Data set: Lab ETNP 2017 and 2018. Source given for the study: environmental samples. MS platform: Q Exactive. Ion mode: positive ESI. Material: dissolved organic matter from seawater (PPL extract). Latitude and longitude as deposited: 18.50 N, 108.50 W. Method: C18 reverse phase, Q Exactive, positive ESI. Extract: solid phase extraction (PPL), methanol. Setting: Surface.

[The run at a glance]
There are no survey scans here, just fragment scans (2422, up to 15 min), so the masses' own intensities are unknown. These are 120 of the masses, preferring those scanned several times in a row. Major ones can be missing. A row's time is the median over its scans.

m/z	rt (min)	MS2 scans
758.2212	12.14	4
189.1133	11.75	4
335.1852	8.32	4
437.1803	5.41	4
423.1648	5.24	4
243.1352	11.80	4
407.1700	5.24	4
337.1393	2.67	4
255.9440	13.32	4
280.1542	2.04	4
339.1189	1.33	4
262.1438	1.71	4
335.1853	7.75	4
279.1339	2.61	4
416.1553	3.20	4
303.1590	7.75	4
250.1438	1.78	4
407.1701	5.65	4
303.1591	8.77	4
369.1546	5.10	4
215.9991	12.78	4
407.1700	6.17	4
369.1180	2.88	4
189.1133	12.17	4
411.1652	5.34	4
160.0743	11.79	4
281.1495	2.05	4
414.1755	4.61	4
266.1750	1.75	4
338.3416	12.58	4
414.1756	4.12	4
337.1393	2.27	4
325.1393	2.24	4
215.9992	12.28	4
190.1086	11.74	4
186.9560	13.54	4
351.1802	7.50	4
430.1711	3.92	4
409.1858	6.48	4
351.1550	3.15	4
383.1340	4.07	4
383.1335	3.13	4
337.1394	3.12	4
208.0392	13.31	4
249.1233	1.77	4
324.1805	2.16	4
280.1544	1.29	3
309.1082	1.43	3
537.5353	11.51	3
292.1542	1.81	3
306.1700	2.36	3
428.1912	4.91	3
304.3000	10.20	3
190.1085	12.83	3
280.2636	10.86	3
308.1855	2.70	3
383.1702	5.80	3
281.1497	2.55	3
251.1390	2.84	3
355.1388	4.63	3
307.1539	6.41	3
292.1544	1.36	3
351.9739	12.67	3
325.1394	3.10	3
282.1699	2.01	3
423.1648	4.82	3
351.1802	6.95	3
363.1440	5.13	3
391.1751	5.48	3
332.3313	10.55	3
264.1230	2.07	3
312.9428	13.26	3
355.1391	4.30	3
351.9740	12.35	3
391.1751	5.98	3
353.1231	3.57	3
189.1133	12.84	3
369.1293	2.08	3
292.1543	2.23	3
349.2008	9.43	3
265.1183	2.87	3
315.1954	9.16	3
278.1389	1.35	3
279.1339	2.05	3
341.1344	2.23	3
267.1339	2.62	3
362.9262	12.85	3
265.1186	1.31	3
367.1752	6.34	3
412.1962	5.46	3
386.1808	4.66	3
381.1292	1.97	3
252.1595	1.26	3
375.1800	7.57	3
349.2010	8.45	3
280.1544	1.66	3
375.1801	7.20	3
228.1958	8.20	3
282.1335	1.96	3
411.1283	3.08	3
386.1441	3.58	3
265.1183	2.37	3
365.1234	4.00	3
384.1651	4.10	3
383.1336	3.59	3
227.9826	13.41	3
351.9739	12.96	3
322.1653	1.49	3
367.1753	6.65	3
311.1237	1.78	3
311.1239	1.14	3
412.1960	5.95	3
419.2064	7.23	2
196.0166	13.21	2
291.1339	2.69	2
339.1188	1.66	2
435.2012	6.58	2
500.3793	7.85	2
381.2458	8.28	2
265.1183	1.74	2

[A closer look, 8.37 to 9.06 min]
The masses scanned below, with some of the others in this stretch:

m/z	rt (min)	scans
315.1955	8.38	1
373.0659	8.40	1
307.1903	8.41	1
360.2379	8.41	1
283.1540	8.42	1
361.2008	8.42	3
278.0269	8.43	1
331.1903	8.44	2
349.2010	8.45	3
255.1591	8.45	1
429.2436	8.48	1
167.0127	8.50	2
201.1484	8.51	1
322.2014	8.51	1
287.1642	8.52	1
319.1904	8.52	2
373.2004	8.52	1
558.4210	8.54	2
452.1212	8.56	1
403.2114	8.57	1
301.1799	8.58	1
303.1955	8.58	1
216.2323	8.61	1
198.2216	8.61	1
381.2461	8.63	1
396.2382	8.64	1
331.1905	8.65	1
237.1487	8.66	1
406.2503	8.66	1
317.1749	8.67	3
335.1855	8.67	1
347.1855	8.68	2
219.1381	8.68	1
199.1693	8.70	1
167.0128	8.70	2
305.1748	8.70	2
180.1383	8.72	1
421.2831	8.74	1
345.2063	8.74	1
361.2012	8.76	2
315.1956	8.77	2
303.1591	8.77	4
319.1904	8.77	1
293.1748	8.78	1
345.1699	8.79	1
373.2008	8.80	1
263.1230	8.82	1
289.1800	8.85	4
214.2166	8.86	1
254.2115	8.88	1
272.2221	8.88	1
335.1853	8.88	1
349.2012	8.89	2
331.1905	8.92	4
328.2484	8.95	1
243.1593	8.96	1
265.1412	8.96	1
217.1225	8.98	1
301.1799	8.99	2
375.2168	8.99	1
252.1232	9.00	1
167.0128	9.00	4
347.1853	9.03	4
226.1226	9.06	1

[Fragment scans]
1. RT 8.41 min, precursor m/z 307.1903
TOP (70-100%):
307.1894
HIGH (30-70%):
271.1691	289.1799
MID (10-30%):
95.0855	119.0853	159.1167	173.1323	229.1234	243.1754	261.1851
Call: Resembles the [M+H]+ spectrum of parthenolide (C=C1C(=O)OC2C1CCC(C)=CCCC1(C)OC21, m/z 249.1485); the precursor differs by +C3H6O. That gives C18H26O4 ([M+H]+). The scaffold is a hypothesis.
Annotated peaks:
  m/z 95.0855 C7H11+
  m/z 119.0853 C9H11+
  m/z 159.1167 C12H15+
  m/z 243.1754 C17H23O+ loss of CH2O2 + H2O
  m/z 261.1851 C17H25O2+ loss of CH2O2
  m/z 271.1691 C18H23O2+ loss of 2 H2O
  m/z 289.1799 C18H25O3+ loss of H2O
  m/z 307.1894 precursor

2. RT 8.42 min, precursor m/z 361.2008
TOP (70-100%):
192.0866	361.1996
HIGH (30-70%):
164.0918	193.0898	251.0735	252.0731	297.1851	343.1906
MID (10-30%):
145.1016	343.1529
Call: The ion is C21H29O5+. (p = 0.98).
Annotated peaks:
  m/z 297.1851 C20H25O2+ loss of CH2O2 + H2O
  m/z 343.1906 C21H27O4+ loss of H2O
  m/z 361.1996 precursor

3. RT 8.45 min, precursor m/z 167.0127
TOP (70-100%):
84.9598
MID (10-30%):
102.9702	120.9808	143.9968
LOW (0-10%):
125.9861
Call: Reads as inorganic or metal-containing ion. (p = 0.80)

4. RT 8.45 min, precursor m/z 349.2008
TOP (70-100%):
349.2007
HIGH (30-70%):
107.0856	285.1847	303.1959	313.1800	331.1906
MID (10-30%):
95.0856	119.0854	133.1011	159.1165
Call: The ion is C20H29O5+. (p = 1.00).
Annotated peaks:
  m/z 95.0856 C7H11+
  m/z 107.0856 C8H11+
  m/z 119.0854 C9H11+
  m/z 133.1011 C10H13+
  m/z 159.1165 C12H15+
  m/z 285.1847 C19H25O2+ loss of CH2O2 + H2O
  m/z 303.1959 C19H27O3+ loss of CH2O2
  m/z 313.1800 C20H25O3+ loss of 2 H2O
  m/z 331.1906 C20H27O4+ loss of H2O
  m/z 349.2007 precursor

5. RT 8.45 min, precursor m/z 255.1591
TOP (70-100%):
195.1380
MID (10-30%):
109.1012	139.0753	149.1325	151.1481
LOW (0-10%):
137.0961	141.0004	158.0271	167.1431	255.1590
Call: The ion is C14H23O4+. (p = 0.99).
Annotated peaks:
  m/z 109.1012 C8H13+
  m/z 137.0961 C9H13O+
  m/z 139.0753 C8H11O2+
  m/z 149.1325 C11H17+
  m/z 151.1481 C11H19+
  m/z 167.1431 C11H19O+ loss of C3H4O3
  m/z 195.1380 C12H19O2+ loss of C2H4O2
  m/z 255.1590 precursor

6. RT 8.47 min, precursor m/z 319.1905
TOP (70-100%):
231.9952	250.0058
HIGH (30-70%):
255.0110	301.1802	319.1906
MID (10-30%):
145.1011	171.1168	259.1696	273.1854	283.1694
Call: The ion is C19H27O4+. (p = 0.91).
Annotated peaks:
  m/z 171.1168 C13H15+
  m/z 259.1696 C17H23O2+ loss of C2H4O2
  m/z 273.1854 C18H25O2+ loss of CH2O2
  m/z 283.1694 C19H23O2+ loss of 2 H2O
  m/z 301.1802 C19H25O3+ loss of H2O
  m/z 319.1906 precursor

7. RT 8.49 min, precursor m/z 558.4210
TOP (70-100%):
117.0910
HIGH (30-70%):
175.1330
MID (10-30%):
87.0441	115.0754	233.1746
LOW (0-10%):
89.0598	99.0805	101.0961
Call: Tentatively PPG (9), CC(O)COC(C)COC(C)COC(C)COC(C)COC(C)COC(C)COC(C)COC(C)CO (C27H56O10, [M+NH4]+). (p = 0.67). Likely class: Organooxygen compounds.
Annotated peaks:
  m/z 87.0441 C4H7O2+
  m/z 99.0805 C6H11O+
  m/z 101.0961 C6H13O+
  m/z 115.0754 C6H11O2+
  m/z 117.0910 C6H13O2+
  m/z 175.1330 C9H19O3+
  m/z 233.1746 C12H25O4+
Structure candidates for C27H56O10 [M+NH4]+, most likely first:
  PPG (9), CC(O)COC(C)COC(C)COC(C)COC(C)COC(C)COC(C)COC(C)COC(C)CO 67%
  other 33%

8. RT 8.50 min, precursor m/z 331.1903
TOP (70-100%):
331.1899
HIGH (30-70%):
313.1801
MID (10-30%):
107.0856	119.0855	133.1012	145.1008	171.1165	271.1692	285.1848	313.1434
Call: The ion is C20H27O4+. (p = 1.00).
Annotated peaks:
  m/z 107.0856 C8H11+
  m/z 119.0855 C9H11+
  m/z 133.1012 C10H13+
  m/z 171.1165 C13H15+
  m/z 271.1692 C18H23O2+ loss of C2H4O2
  m/z 285.1848 C19H25O2+ loss of CH2O2
  m/z 313.1801 C20H25O3+ loss of H2O
  m/z 331.1899 precursor

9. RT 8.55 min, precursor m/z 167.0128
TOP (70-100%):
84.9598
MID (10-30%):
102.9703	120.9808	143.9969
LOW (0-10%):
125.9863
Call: Reads as inorganic or metal-containing ion. (p = 0.80)

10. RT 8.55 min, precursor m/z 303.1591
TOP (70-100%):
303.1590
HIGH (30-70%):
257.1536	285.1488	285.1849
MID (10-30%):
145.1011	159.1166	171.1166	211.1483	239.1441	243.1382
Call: The ion is C18H23O4+. (p = 1.00).
Annotated peaks:
  m/z 159.1166 C12H15+
  m/z 171.1166 C13H15+
  m/z 211.1483 C16H19+ loss of C2H4O4
  m/z 243.1382 C16H19O2+ loss of C2H4O2
  m/z 257.1536 C17H21O2+ loss of CH2O2
  m/z 285.1488 C18H21O3+ loss of H2O
  m/z 303.1590 precursor

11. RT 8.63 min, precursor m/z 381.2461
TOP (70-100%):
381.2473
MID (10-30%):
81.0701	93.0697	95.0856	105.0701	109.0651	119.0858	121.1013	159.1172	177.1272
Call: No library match. Candidate ion formulas, none certain: C22H37O3S+ 0.56. If C22H37O3S+: assigned product ions: 177.1272 C12H17O+, 159.1172 C12H15+, 121.1013 C9H13+, 119.0858 C9H11+, 109.0651 C7H9O+, 105.0701 C8H9+, 95.0856 C7H11+, 93.0697 C7H9+, 81.0701 C6H9+.

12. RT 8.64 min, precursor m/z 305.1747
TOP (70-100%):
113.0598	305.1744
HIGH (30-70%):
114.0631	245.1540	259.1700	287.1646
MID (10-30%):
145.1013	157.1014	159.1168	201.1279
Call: The ion is C18H25O4+. (p = 0.99).
Annotated peaks:
  m/z 113.0598 C6H9O2+
  m/z 157.1014 C12H13+
  m/z 159.1168 C12H15+
  m/z 201.1279 C14H17O+
  m/z 245.1540 C16H21O2+ loss of C2H4O2
  m/z 259.1700 C17H23O2+ loss of CH2O2
  m/z 287.1646 C18H23O3+ loss of H2O
  m/z 305.1744 precursor

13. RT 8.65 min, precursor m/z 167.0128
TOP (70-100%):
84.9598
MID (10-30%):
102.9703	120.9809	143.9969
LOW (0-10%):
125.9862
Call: Reads as inorganic or metal-containing ion. (p = 0.80)

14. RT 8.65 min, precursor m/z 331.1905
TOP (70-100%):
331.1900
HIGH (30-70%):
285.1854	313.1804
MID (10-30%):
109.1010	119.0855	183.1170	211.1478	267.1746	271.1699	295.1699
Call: The ion is C20H27O4+. (p = 1.00).
Annotated peaks:
  m/z 109.1010 C8H13+
  m/z 119.0855 C9H11+
  m/z 183.1170 C14H15+
  m/z 211.1478 C16H19+
  m/z 267.1746 C19H23O+ loss of CH2O2 + H2O
  m/z 271.1699 C18H23O2+ loss of C2H4O2
  m/z 285.1854 C19H25O2+ loss of CH2O2
  m/z 295.1699 C20H23O2+ loss of 2 H2O
  m/z 313.1804 C20H25O3+ loss of H2O
  m/z 331.1900 precursor

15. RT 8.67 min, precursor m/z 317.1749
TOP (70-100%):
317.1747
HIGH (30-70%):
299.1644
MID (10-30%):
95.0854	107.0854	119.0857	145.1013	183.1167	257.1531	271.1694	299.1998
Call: The ion is C19H25O4+. (p = 1.00).
Annotated peaks:
  m/z 95.0854 C7H11+
  m/z 107.0854 C8H11+
  m/z 119.0857 C9H11+
  m/z 183.1167 C14H15+
  m/z 257.1531 C17H21O2+ loss of C2H4O2
  m/z 271.1694 C18H23O2+ loss of CH2O2
  m/z 299.1644 C19H23O3+ loss of H2O
  m/z 317.1747 precursor

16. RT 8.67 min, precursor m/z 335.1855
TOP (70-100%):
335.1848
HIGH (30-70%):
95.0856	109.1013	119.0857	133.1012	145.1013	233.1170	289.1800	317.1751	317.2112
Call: The ion is C19H27O5+. (p = 1.00).
Annotated peaks:
  m/z 95.0856 C7H11+
  m/z 109.1013 C8H13+
  m/z 119.0857 C9H11+
  m/z 133.1012 C10H13+
  m/z 233.1170 C14H17O3+
  m/z 289.1800 C18H25O3+ loss of CH2O2
  m/z 317.1751 C19H25O4+ loss of H2O
  m/z 335.1848 precursor

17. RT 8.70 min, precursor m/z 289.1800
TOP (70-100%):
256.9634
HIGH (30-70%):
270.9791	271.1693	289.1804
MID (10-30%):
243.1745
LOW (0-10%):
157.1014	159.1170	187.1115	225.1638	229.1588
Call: The ion is C18H25O3+. Much of the strong signal is not assigned to this ion.

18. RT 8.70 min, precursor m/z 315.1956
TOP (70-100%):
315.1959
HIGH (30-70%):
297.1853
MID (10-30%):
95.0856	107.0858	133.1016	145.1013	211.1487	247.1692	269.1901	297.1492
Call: The ion is C20H27O3+. (p = 1.00).
Annotated peaks:
  m/z 95.0856 C7H11+
  m/z 107.0858 C8H11+
  m/z 133.1016 C10H13+
  m/z 211.1487 C16H19+
  m/z 247.1692 C16H23O2+ loss of C4H4O
  m/z 269.1901 C19H25O+ loss of CH2O2
  m/z 297.1853 C20H25O2+ loss of H2O
  m/z 315.1959 precursor

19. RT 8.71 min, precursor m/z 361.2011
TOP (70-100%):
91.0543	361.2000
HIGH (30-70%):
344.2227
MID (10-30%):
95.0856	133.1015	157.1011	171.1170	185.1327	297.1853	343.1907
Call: The ion is C21H29O5+. (p = 1.00).
Annotated peaks:
  m/z 91.0543 C7H7+
  m/z 95.0856 C7H11+
  m/z 133.1015 C10H13+
  m/z 157.1011 C12H13+
  m/z 171.1170 C13H15+
  m/z 185.1327 C14H17+
  m/z 297.1853 C20H25O2+ loss of CH2O2 + H2O
  m/z 343.1907 C21H27O4+ loss of H2O
  m/z 361.2000 precursor

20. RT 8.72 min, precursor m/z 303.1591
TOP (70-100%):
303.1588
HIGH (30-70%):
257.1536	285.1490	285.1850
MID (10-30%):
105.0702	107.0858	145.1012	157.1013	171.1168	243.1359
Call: The ion is C18H23O4+. (p = 0.99).
Annotated peaks:
  m/z 105.0702 C8H9+
  m/z 107.0858 C8H11+
  m/z 157.1013 C12H13+
  m/z 171.1168 C13H15+
  m/z 257.1536 C17H21O2+ loss of CH2O2
  m/z 285.1490 C18H21O3+ loss of H2O
  m/z 303.1588 precursor

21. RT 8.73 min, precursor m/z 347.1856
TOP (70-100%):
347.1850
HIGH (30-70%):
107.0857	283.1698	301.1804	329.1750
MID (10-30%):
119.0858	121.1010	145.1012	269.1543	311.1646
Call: The ion is C20H27O5+. (p = 1.00).
Annotated peaks:
  m/z 107.0857 C8H11+
  m/z 119.0858 C9H11+
  m/z 121.1010 C9H13+
  m/z 269.1543 C18H21O2+ loss of C2H6O3
  m/z 283.1698 C19H23O2+ loss of CH2O2 + H2O
  m/z 301.1804 C19H25O3+ loss of CH2O2
  m/z 311.1646 C20H23O3+ loss of 2 H2O
  m/z 329.1750 C20H25O4+ loss of H2O
  m/z 347.1850 precursor

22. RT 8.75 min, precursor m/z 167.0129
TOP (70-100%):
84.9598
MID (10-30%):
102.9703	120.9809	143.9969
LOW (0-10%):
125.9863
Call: Reads as inorganic or metal-containing ion. (p = 0.80)

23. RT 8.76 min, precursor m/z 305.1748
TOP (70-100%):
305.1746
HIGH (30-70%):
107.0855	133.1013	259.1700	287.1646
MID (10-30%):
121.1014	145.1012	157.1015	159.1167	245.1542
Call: The ion is C18H25O4+. (p = 1.00).
Annotated peaks:
  m/z 107.0855 C8H11+
  m/z 121.1014 C9H13+
  m/z 133.1013 C10H13+
  m/z 157.1015 C12H13+
  m/z 159.1167 C12H15+
  m/z 245.1542 C16H21O2+ loss of C2H4O2
  m/z 259.1700 C17H23O2+ loss of CH2O2
  m/z 287.1646 C18H23O3+ loss of H2O
  m/z 305.1746 precursor

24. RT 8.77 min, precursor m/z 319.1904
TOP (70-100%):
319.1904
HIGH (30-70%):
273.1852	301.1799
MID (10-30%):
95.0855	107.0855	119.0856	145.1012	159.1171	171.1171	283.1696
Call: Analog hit: parthenolide | C=C1C(=O)OC2C1CCC(C)=CCCC1(C)OC21 | [M+H]+ | delta +70.0419 | +C4H6O. That gives C19H26O4 ([M+H]+). The scaffold is a hypothesis.
Annotated peaks:
  m/z 95.0855 C7H11+
  m/z 107.0855 C8H11+
  m/z 119.0856 C9H11+
  m/z 159.1171 C12H15+
  m/z 171.1171 C13H15+
  m/z 273.1852 C18H25O2+ loss of CH2O2
  m/z 283.1696 C19H23O2+ loss of 2 H2O
  m/z 301.1799 C19H25O3+ loss of H2O
  m/z 319.1904 precursor

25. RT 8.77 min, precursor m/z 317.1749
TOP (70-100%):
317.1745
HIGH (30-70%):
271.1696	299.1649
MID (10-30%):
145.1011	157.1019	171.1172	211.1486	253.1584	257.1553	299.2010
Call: C19H25O4+; most likely C19H24O4 as [M+H]+. No structure assigned. (p = 0.75).
Annotated peaks:
  m/z 157.1019 C12H13+
  m/z 171.1172 C13H15+
  m/z 211.1486 C16H19+
  m/z 253.1584 C18H21O+ loss of CH2O2 + H2O
  m/z 271.1696 C18H23O2+ loss of CH2O2
  m/z 299.1649 C19H23O3+ loss of H2O
  m/z 317.1745 precursor

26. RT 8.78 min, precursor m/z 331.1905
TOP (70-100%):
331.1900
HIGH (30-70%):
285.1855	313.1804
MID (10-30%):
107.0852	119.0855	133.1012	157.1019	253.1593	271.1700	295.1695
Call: The ion is C20H27O4+. (p = 1.00).
Annotated peaks:
  m/z 107.0852 C8H11+
  m/z 119.0855 C9H11+
  m/z 133.1012 C10H13+
  m/z 157.1019 C12H13+
  m/z 253.1593 C18H21O+ loss of C2H6O3
  m/z 271.1700 C18H23O2+ loss of C2H4O2
  m/z 285.1855 C19H25O2+ loss of CH2O2
  m/z 295.1695 C20H23O2+ loss of 2 H2O
  m/z 313.1804 C20H25O3+ loss of H2O
  m/z 331.1900 precursor

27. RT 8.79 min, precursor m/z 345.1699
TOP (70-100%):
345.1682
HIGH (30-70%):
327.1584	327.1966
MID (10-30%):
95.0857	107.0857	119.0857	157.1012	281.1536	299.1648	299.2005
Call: The ion is C20H25O5+. (p = 1.00).
Annotated peaks:
  m/z 95.0857 C7H11+
  m/z 107.0857 C8H11+
  m/z 119.0857 C9H11+
  m/z 157.1012 C12H13+
  m/z 281.1536 C19H21O2+ loss of CH2O2 + H2O
  m/z 299.1648 C19H23O3+ loss of CH2O2
  m/z 327.1584 C20H23O4+ loss of H2O
  m/z 345.1682 precursor

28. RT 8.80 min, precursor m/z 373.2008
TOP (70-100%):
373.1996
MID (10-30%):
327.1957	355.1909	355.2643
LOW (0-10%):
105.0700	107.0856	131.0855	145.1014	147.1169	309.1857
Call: The ion is C22H29O5+. (p = 1.00).
Annotated peaks:
  m/z 105.0700 C8H9+
  m/z 107.0856 C8H11+
  m/z 131.0855 C10H11+
  m/z 147.1169 C11H15+
  m/z 309.1857 C21H25O2+ loss of CH2O2 + H2O
  m/z 327.1957 C21H27O3+ loss of CH2O2
  m/z 355.1909 C22H27O4+ loss of H2O
  m/z 373.1996 precursor

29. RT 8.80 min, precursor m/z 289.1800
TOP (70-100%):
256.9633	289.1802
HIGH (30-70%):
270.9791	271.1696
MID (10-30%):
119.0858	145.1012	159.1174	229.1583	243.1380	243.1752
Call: The ion is C18H25O3+. (p = 1.00).
Annotated peaks:
  m/z 119.0858 C9H11+
  m/z 159.1174 C12H15+
  m/z 229.1583 C16H21O+ loss of C2H4O2
  m/z 243.1380 C16H19O2+ loss of C2H6O
  m/z 243.1752 C17H23O+ loss of CH2O2
  m/z 271.1696 C18H23O2+ loss of H2O
  m/z 289.1802 precursor

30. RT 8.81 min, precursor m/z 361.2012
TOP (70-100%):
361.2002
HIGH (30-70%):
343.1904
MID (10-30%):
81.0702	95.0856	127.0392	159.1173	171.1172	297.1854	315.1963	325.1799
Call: The ion is C21H29O5+. (p = 1.00).
Annotated peaks:
  m/z 81.0702 C6H9+
  m/z 95.0856 C7H11+
  m/z 127.0392 C6H7O3+
  m/z 159.1173 C12H15+
  m/z 171.1172 C13H15+
  m/z 297.1854 C20H25O2+ loss of CH2O2 + H2O
  m/z 315.1963 C20H27O3+ loss of CH2O2
  m/z 325.1799 C21H25O3+ loss of 2 H2O
  m/z 343.1904 C21H27O4+ loss of H2O
  m/z 361.2002 precursor

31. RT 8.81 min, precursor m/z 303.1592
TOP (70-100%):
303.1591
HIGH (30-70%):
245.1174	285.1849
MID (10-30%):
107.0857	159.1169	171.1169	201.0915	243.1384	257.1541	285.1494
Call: The ion is C18H23O4+. (p = 1.00).
Annotated peaks:
  m/z 107.0857 C8H11+
  m/z 159.1169 C12H15+
  m/z 171.1169 C13H15+
  m/z 201.0915 C13H13O2+
  m/z 243.1384 C16H19O2+ loss of C2H4O2
  m/z 245.1174 C15H17O3+ loss of C3H6O
  m/z 257.1541 C17H21O2+ loss of CH2O2
  m/z 285.1494 C18H21O3+ loss of H2O
  m/z 303.1591 precursor

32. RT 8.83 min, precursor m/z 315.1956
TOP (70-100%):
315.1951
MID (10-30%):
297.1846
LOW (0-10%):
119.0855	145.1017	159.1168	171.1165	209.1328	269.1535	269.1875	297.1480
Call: Level 3: related to the [M+H]+ ion of 3,8,12,16-tetramethyl-7,18-dioxatricyclo[13.3.0.06,8]octadeca-2,11,15-trien-17-one, CC1=CCCC2(C)OC2CCC(C)=CC2OC(=O)C(C)=C2CC1, with -H2 (-2.0157 Da). Formula C20H26O3, [M+H]+. The formula is firmer than the structure.
Annotated peaks:
  m/z 119.0855 C9H11+
  m/z 159.1168 C12H15+
  m/z 171.1165 C13H15+
  m/z 209.1328 C16H17+
  m/z 297.1846 C20H25O2+ loss of H2O
  m/z 315.1951 precursor

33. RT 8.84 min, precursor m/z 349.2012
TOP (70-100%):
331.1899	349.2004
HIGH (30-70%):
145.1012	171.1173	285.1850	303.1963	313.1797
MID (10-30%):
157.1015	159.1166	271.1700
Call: C20H29O5+; most likely C20H28O5 as [M+H]+. No structure assigned. (p = 0.87).
Annotated peaks:
  m/z 157.1015 C12H13+
  m/z 159.1166 C12H15+
  m/z 171.1173 C13H15+
  m/z 271.1700 C18H23O2+ loss of C2H6O3
  m/z 285.1850 C19H25O2+ loss of CH2O2 + H2O
  m/z 303.1963 C19H27O3+ loss of CH2O2
  m/z 313.1797 C20H25O3+ loss of 2 H2O
  m/z 331.1899 C20H27O4+ loss of H2O
  m/z 349.2004 precursor

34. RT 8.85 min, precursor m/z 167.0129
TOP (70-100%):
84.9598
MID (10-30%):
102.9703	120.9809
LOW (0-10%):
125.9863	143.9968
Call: Reads as inorganic or metal-containing ion. (p = 0.80)

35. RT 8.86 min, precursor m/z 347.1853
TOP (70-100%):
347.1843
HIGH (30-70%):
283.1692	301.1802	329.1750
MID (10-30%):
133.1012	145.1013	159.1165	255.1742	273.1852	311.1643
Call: The ion is C20H27O5+. (p = 1.00).
Annotated peaks:
  m/z 133.1012 C10H13+
  m/z 159.1165 C12H15+
  m/z 255.1742 C18H23O+ loss of C2H4O4
  m/z 273.1852 C18H25O2+ loss of C2H2O3
  m/z 283.1692 C19H23O2+ loss of CH2O2 + H2O
  m/z 301.1802 C19H25O3+ loss of CH2O2
  m/z 311.1643 C20H23O3+ loss of 2 H2O
  m/z 329.1750 C20H25O4+ loss of H2O
  m/z 347.1843 precursor

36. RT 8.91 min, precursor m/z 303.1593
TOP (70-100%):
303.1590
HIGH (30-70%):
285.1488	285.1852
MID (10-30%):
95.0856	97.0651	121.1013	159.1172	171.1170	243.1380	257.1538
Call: The ion is C18H23O4+. (p = 1.00).
Annotated peaks:
  m/z 95.0856 C7H11+
  m/z 97.0651 C6H9O+
  m/z 121.1013 C9H13+
  m/z 159.1172 C12H15+
  m/z 171.1170 C13H15+
  m/z 243.1380 C16H19O2+ loss of C2H4O2
  m/z 257.1538 C17H21O2+ loss of CH2O2
  m/z 285.1488 C18H21O3+ loss of H2O
  m/z 303.1590 precursor

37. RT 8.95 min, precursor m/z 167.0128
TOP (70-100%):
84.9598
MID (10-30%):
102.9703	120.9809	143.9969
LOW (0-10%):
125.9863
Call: Reads as inorganic or metal-containing ion. (p = 0.80)

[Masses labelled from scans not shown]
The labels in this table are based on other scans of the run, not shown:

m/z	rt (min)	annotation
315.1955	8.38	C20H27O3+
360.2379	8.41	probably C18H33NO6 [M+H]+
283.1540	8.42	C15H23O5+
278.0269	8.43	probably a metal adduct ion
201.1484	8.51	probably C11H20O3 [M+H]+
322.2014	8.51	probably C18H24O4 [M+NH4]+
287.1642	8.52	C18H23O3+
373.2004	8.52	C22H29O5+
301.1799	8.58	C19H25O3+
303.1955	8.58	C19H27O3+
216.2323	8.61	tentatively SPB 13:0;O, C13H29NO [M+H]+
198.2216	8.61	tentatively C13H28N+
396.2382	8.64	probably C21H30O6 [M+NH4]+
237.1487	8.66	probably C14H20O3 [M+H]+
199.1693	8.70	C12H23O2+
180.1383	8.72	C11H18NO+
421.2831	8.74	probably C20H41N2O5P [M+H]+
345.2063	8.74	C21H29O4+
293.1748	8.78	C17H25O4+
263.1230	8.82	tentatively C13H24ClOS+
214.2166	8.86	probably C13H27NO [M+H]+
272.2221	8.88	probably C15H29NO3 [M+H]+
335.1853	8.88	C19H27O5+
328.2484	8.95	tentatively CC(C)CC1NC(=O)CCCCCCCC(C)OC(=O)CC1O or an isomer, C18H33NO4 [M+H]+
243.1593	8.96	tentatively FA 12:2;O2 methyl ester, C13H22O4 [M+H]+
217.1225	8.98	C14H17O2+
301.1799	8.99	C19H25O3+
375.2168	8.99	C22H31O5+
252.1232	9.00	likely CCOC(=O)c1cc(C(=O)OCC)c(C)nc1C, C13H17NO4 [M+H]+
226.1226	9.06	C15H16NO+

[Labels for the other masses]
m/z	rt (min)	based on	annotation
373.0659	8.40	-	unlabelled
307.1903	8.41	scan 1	probably C18H26O4 [M+H]+
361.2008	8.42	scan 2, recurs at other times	C21H29O5+ (perhaps background, or a peak's tail)
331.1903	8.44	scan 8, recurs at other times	C20H27O4+ (perhaps background, or a peak's tail)
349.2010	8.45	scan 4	C20H29O5+
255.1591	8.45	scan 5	C14H23O4+
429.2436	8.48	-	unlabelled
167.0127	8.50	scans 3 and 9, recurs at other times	probably an inorganic or metal-containing ion (perhaps background, or a peak's tail)
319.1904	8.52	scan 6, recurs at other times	C19H27O4+ (perhaps background, or a peak's tail)
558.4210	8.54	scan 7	tentatively PPG (9), C27H56O10 [M+NH4]+, usually a lab contaminant
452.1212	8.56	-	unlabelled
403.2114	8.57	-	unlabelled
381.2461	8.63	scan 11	unlabelled
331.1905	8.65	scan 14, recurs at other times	C20H27O4+ (perhaps background, or a peak's tail)
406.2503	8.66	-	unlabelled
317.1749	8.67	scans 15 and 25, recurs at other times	probably C19H24O4 [M+H]+ (perhaps background, or a peak's tail)
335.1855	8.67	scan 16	C19H27O5+
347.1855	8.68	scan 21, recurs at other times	C20H27O5+ (perhaps background, or a peak's tail)
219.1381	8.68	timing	probably [M+H-H2O]+ of the molecule that gives 237.1487 (C14H20O3)
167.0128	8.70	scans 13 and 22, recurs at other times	probably an inorganic or metal-containing ion (perhaps background, or a peak's tail)
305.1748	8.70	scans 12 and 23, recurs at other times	C18H25O4+ (perhaps background, or a peak's tail)
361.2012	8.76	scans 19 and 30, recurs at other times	C21H29O5+ (perhaps background, or a peak's tail)
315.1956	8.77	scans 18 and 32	probably C20H26O3 [M+H]+
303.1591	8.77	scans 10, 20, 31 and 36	C18H23O4+
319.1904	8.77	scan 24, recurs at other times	probably C19H26O4 [M+H]+ (perhaps background, or a peak's tail)
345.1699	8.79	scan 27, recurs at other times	C20H25O5+ (perhaps background, or a peak's tail)
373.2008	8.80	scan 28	C22H29O5+
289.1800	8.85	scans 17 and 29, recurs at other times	probably C18H25O3+ (the spectrum may be mixed) (perhaps background, or a peak's tail)
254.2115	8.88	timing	probably [M+H-H2O]+ of the molecule that gives 272.2221 (C15H29NO3)
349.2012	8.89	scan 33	probably C20H28O5 [M+H]+
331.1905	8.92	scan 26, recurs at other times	C20H27O4+ (perhaps background, or a peak's tail)
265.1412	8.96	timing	probably [M+Na]+ of the molecule that gives 243.1593 (tentatively FA 12:2;O2 methyl ester)
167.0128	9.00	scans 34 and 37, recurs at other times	probably an inorganic or metal-containing ion (perhaps background, or a peak's tail)
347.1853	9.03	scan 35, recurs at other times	C20H27O5+ (perhaps background, or a peak's tail)

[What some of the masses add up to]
- At 8.66 min, 2 masses probably come from one molecule, C14H20O3: 237.1487 [M+H]+ and 219.1381 [M+H-H2O]+.
- At 8.88 min, 2 masses probably come from one molecule, C15H29NO3: 272.2221 [M+H]+ and 254.2115 [M+H-H2O]+.
- At 8.96 min, 2 masses probably come from one molecule, tentatively FA 12:2;O2 methyl ester (C13H22O4): 243.1593 [M+H]+ and 265.1412 [M+Na]+.